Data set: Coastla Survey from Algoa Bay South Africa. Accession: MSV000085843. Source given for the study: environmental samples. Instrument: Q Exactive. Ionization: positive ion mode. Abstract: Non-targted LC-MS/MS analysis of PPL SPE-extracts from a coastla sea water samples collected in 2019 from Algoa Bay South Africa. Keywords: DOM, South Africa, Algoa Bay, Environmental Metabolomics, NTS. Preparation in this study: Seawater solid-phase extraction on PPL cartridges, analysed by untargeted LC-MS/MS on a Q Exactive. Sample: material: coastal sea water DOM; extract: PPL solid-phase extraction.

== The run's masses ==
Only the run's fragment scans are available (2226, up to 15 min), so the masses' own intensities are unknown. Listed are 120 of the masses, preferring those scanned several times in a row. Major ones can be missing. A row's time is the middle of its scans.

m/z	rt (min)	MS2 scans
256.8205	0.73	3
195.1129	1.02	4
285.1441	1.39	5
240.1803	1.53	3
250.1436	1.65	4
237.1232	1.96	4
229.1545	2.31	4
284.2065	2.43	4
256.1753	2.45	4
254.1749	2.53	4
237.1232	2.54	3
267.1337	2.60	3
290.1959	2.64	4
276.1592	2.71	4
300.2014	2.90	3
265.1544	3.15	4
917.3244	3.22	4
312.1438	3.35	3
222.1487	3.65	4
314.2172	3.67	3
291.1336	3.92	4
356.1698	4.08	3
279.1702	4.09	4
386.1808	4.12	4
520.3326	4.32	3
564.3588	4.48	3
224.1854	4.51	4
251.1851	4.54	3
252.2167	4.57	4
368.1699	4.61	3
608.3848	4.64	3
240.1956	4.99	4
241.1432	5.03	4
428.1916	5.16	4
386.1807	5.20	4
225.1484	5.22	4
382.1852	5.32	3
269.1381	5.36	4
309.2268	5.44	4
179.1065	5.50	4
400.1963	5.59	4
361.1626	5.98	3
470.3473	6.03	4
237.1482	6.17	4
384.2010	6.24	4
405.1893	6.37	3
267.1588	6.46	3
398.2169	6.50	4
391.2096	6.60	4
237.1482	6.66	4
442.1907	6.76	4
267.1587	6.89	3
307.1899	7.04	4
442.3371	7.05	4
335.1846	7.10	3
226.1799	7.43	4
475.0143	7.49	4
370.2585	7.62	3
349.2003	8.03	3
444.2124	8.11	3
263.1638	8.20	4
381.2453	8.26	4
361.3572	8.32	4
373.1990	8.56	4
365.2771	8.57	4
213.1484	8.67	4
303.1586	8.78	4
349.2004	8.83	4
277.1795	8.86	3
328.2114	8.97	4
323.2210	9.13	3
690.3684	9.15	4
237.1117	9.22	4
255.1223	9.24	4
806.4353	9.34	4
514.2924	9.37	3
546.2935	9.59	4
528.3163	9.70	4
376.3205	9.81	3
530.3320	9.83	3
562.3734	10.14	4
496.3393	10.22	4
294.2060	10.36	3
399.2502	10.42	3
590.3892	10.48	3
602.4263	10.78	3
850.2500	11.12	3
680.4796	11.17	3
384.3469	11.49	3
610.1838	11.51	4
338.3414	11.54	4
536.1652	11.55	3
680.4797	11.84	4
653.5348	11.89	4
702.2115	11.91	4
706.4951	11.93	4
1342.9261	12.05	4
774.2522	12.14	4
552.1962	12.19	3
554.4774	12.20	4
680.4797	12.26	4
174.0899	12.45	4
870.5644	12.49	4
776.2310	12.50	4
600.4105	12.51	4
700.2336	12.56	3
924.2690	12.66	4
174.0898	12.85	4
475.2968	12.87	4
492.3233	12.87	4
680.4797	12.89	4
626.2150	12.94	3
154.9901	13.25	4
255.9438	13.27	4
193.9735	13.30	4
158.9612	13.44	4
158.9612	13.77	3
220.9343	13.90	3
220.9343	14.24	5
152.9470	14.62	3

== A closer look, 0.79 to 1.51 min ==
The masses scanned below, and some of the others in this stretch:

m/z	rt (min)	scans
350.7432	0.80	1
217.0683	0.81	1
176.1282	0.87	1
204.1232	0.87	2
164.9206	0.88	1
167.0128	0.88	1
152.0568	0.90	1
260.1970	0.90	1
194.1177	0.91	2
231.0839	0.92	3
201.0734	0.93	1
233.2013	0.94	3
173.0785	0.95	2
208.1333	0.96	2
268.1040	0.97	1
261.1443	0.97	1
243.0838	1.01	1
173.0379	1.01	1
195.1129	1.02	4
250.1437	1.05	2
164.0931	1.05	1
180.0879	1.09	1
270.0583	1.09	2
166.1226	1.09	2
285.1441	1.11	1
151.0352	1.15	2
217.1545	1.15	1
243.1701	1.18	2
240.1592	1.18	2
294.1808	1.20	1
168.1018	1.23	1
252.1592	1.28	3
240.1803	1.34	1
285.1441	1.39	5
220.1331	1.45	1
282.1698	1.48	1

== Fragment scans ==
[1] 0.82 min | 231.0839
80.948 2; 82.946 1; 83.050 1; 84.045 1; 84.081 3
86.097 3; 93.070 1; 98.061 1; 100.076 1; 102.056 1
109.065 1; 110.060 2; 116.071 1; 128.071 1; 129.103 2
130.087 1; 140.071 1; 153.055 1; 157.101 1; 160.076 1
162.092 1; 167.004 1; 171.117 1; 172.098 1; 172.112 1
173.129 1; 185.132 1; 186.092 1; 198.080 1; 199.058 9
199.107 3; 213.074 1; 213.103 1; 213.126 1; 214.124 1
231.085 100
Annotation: Losses from the precursor: H2O to 213.074, CH4O to 199.058. Fragments with one fitting formula: 171.117 C13H15+, 157.101 C12H13+, 140.071 C7H10NO2+, 128.071 C6H10NO2+, 110.060 C6H8NO+, 102.056 C4H8NO2+, 100.076 C5H10NO+, 93.070 C7H9+, 84.081 C5H10N+, 84.045 C4H6NO+.

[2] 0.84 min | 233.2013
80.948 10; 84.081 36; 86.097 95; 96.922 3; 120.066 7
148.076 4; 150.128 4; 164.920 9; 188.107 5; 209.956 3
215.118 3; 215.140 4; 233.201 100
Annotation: C15H25N2+; most likely C15H24N2 as [M+H]+. No structure assigned.
Annotated peaks: 233.201 = C15H25N2+ precursor; 150.128 = C10H16N+ loss of C5H9N; 86.097 = C5H12N+; 84.081 = C5H10N+

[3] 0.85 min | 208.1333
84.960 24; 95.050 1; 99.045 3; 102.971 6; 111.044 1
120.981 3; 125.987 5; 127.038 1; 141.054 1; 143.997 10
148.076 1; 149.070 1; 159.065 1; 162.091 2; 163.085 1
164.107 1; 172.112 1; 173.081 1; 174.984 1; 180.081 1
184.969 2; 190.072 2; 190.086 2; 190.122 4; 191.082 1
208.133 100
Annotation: Best ion formula, uncertain: C12H18NO2+. This spectrum alone may not be enough to confirm it.

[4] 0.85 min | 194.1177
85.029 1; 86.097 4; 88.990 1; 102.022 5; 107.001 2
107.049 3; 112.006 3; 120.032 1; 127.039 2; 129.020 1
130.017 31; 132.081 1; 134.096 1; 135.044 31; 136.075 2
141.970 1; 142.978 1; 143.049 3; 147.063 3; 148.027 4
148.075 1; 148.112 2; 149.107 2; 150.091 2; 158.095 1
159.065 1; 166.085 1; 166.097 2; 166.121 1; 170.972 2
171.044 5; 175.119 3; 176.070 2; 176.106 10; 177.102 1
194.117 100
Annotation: Best ion formula, uncertain: C11H16NO2+.

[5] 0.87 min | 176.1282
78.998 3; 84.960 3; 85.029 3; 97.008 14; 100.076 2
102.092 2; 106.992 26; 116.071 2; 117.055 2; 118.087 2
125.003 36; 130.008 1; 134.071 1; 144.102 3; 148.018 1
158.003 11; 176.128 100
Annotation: Ion formula C8H18NO3+; adduct and structure open. A better scan would help confirm this.

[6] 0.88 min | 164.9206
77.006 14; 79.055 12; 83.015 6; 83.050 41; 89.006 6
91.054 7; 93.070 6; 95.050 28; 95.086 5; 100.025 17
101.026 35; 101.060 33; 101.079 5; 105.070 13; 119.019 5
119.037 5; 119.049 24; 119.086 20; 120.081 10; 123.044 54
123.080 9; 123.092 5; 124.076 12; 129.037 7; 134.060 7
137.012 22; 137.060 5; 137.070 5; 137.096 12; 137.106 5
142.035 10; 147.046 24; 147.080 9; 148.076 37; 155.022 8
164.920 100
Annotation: Unassigned.

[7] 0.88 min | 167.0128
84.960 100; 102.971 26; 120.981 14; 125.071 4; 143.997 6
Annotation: Likely inorganic or metal-containing ion.

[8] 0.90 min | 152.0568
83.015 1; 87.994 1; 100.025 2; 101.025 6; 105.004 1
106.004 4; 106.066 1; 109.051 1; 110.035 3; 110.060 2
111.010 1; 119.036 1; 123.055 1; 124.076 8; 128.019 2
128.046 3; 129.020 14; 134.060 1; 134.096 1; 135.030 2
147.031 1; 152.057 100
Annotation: Ion formula C5H6N5O+; adduct and structure open.

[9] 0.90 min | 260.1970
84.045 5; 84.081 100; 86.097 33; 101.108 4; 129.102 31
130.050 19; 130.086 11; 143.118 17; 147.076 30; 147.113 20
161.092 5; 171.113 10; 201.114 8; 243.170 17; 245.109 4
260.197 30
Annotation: Tentatively H-Lys-Leu-OH, CC(C)CC(NC(=O)C(N)CCCCN)C(=O)O or a related isomer (C12H25N3O3, [M+H]+).
Annotated peaks: 260.197 = C12H26N3O3+ precursor; 243.170 = C12H23N2O3+ loss of NH3; 171.113 = C8H15N2O2+ loss of C4H11NO; 161.092 = C6H13N2O3+ loss of C6H13N; 147.113 = C6H15N2O2+; 147.076 = C5H11N2O3+; 143.118 = C7H15N2O+; 130.086 = C6H12NO2+; 130.050 = C5H8NO3+; 129.102 = C6H13N2O+; 101.108 = C5H13N2+; 86.097 = C5H12N+; 84.081 = C5H10N+; 84.045 = C4H6NO+

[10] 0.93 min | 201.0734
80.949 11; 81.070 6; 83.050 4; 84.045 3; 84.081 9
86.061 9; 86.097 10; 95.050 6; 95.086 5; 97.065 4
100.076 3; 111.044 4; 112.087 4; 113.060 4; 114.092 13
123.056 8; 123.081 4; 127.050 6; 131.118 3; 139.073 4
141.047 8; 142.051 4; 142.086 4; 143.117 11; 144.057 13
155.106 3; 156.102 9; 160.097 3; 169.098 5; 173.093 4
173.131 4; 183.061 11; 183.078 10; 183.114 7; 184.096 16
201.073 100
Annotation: Fragments with one fitting formula: 127.050 C5H7N2O2+, 123.056 C6H7N2O+, 84.045 C4H6NO+.

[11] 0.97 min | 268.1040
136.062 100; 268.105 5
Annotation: [M+H]+ of C10H13N5O4, probably Adenosine, Nc1ncnc2c1ncn2C1OC(CO)C(O)C1O.
Annotated peaks: 268.105 = C10H14N5O4+ precursor; 136.062 = C5H6N5+ protonated adenine
Candidates for C10H13N5O4 [M+H]+, with the chance of each: Adenosine, Nc1ncnc2c1ncn2C1OC(CO)C(O)C1O: 0.81; other: 0.19

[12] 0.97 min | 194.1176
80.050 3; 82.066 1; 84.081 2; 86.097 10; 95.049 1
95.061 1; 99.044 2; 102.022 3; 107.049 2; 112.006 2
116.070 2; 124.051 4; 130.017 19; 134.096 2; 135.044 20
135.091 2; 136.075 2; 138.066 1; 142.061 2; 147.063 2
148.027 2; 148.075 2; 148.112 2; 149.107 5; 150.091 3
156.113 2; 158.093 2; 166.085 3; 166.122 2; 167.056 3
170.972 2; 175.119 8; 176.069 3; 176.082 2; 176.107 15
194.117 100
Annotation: C11H16NO2+; most likely C11H15NO2 as [M+H]+. No structure assigned.

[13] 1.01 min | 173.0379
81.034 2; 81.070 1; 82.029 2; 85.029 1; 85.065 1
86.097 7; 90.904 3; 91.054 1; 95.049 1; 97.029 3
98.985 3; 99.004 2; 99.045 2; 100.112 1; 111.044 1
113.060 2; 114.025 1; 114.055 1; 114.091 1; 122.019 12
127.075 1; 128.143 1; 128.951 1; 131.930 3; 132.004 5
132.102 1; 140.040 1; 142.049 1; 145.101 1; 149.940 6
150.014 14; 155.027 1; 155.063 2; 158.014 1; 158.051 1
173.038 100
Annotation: Fragments with one fitting formula: 114.055 C5H8NO2+, 113.060 C6H9O2+, 111.044 C6H7O2+, 99.045 C5H7O2+, 97.029 C5H5O2+, 95.049 C6H7O+, 91.054 C7H7+, 85.065 C5H9O+, 85.029 C4H5O2+, 82.029 C4H4NO+, 81.070 C6H9+, 81.034 C5H5O+.

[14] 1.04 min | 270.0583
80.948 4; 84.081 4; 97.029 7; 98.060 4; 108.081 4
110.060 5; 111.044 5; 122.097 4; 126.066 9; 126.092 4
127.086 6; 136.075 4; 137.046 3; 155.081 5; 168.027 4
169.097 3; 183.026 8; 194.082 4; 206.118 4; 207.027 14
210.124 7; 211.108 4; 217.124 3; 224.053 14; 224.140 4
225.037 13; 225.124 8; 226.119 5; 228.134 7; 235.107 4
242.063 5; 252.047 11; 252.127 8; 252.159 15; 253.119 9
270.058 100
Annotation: Losses from the precursor: CH3NO to 225.037, CH2O2 to 224.053. Fragments with one fitting formula: 111.044 C6H7O2+, 110.060 C6H8NO+, 98.060 C5H8NO+, 97.029 C5H5O2+, 84.081 C5H10N+.

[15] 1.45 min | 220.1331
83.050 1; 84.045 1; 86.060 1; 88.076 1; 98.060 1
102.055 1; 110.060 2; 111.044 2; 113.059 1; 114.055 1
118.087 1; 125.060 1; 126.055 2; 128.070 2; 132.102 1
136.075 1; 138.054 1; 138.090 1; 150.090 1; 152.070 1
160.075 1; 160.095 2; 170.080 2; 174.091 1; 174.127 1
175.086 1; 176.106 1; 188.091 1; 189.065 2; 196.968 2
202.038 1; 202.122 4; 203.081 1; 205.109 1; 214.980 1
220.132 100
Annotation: Losses from the precursor: H2O to 202.122, CH2O2 to 174.127. Fragments with one fitting formula: 125.060 C7H9O2+, 114.055 C5H8NO2+, 102.055 C4H8NO2+, 98.060 C5H8NO+, 88.076 C4H10NO+, 86.060 C4H8NO+, 84.045 C4H6NO+, 83.050 C5H7O+.

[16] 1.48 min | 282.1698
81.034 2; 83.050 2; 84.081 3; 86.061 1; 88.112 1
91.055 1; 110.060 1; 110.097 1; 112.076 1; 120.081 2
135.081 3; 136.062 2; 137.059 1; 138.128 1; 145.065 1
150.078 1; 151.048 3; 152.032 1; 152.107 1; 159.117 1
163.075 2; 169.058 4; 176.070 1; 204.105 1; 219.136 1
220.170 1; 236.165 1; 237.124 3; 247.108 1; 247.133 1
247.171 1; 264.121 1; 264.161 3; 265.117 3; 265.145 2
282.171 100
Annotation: Ion formula C15H24NO4+; adduct and structure open.
Annotated peaks: 282.171 = C15H24NO4+ precursor; 265.145 = C15H21O4+ loss of NH3; 264.161 = C15H22NO3+ loss of H2O; 247.133 = C15H19O3+ loss of H2O + NH3; 236.165 = C14H22NO2+ loss of CH2O2; 220.170 = C14H22NO+ loss of CH2O3; 163.075 = C10H11O2+; 159.117 = C12H15+; 152.107 = C9H14NO+; 145.065 = C10H9O+; 138.128 = C9H16N+; 136.062 = C4H10NO4+; 135.081 = C9H11O+; 120.081 = C8H10N+; 112.076 = C6H10NO+; 110.097 = C7H12N+; 110.060 = C6H8NO+; 91.055 = C7H7+; 88.112 = C5H14N+; 86.061 = C4H8NO+; 84.081 = C5H10N+; 83.050 = C5H7O+; 81.034 = C5H5O+

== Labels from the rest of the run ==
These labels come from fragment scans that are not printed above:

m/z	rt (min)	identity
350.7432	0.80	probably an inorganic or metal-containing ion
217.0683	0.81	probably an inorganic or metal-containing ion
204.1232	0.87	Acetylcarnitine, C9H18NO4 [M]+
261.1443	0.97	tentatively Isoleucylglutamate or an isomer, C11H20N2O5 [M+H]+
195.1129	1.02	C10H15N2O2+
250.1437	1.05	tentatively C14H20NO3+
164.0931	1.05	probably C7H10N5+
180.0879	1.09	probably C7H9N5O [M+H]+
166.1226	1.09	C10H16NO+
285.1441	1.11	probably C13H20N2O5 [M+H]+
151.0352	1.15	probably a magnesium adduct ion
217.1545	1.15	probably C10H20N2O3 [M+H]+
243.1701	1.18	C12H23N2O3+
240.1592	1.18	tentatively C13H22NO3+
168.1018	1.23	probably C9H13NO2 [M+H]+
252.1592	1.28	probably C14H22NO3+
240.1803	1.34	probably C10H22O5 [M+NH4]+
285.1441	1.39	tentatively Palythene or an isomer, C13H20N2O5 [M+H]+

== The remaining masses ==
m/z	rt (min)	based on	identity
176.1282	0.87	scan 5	probably C8H18NO3+
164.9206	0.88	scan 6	no label
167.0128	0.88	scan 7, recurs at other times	probably an inorganic or metal-containing ion (perhaps background, or a peak's tail)
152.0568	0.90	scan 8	probably C5H6N5O+
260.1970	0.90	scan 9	tentatively H-Lys-Leu-OH or an isomer, C12H25N3O3 [M+H]+
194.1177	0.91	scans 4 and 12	probably C11H15NO2 [M+H]+
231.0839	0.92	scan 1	no label
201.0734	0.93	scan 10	no label
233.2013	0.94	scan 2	probably C15H24N2 [M+H]+
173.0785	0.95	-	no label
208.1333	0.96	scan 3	tentatively C12H18NO2+
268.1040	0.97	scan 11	likely Adenosine, C10H13N5O4 [M+H]+
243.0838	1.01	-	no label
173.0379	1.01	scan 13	no label
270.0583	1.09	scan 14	no label
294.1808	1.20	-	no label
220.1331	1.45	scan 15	no label
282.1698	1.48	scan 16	C15H24NO4+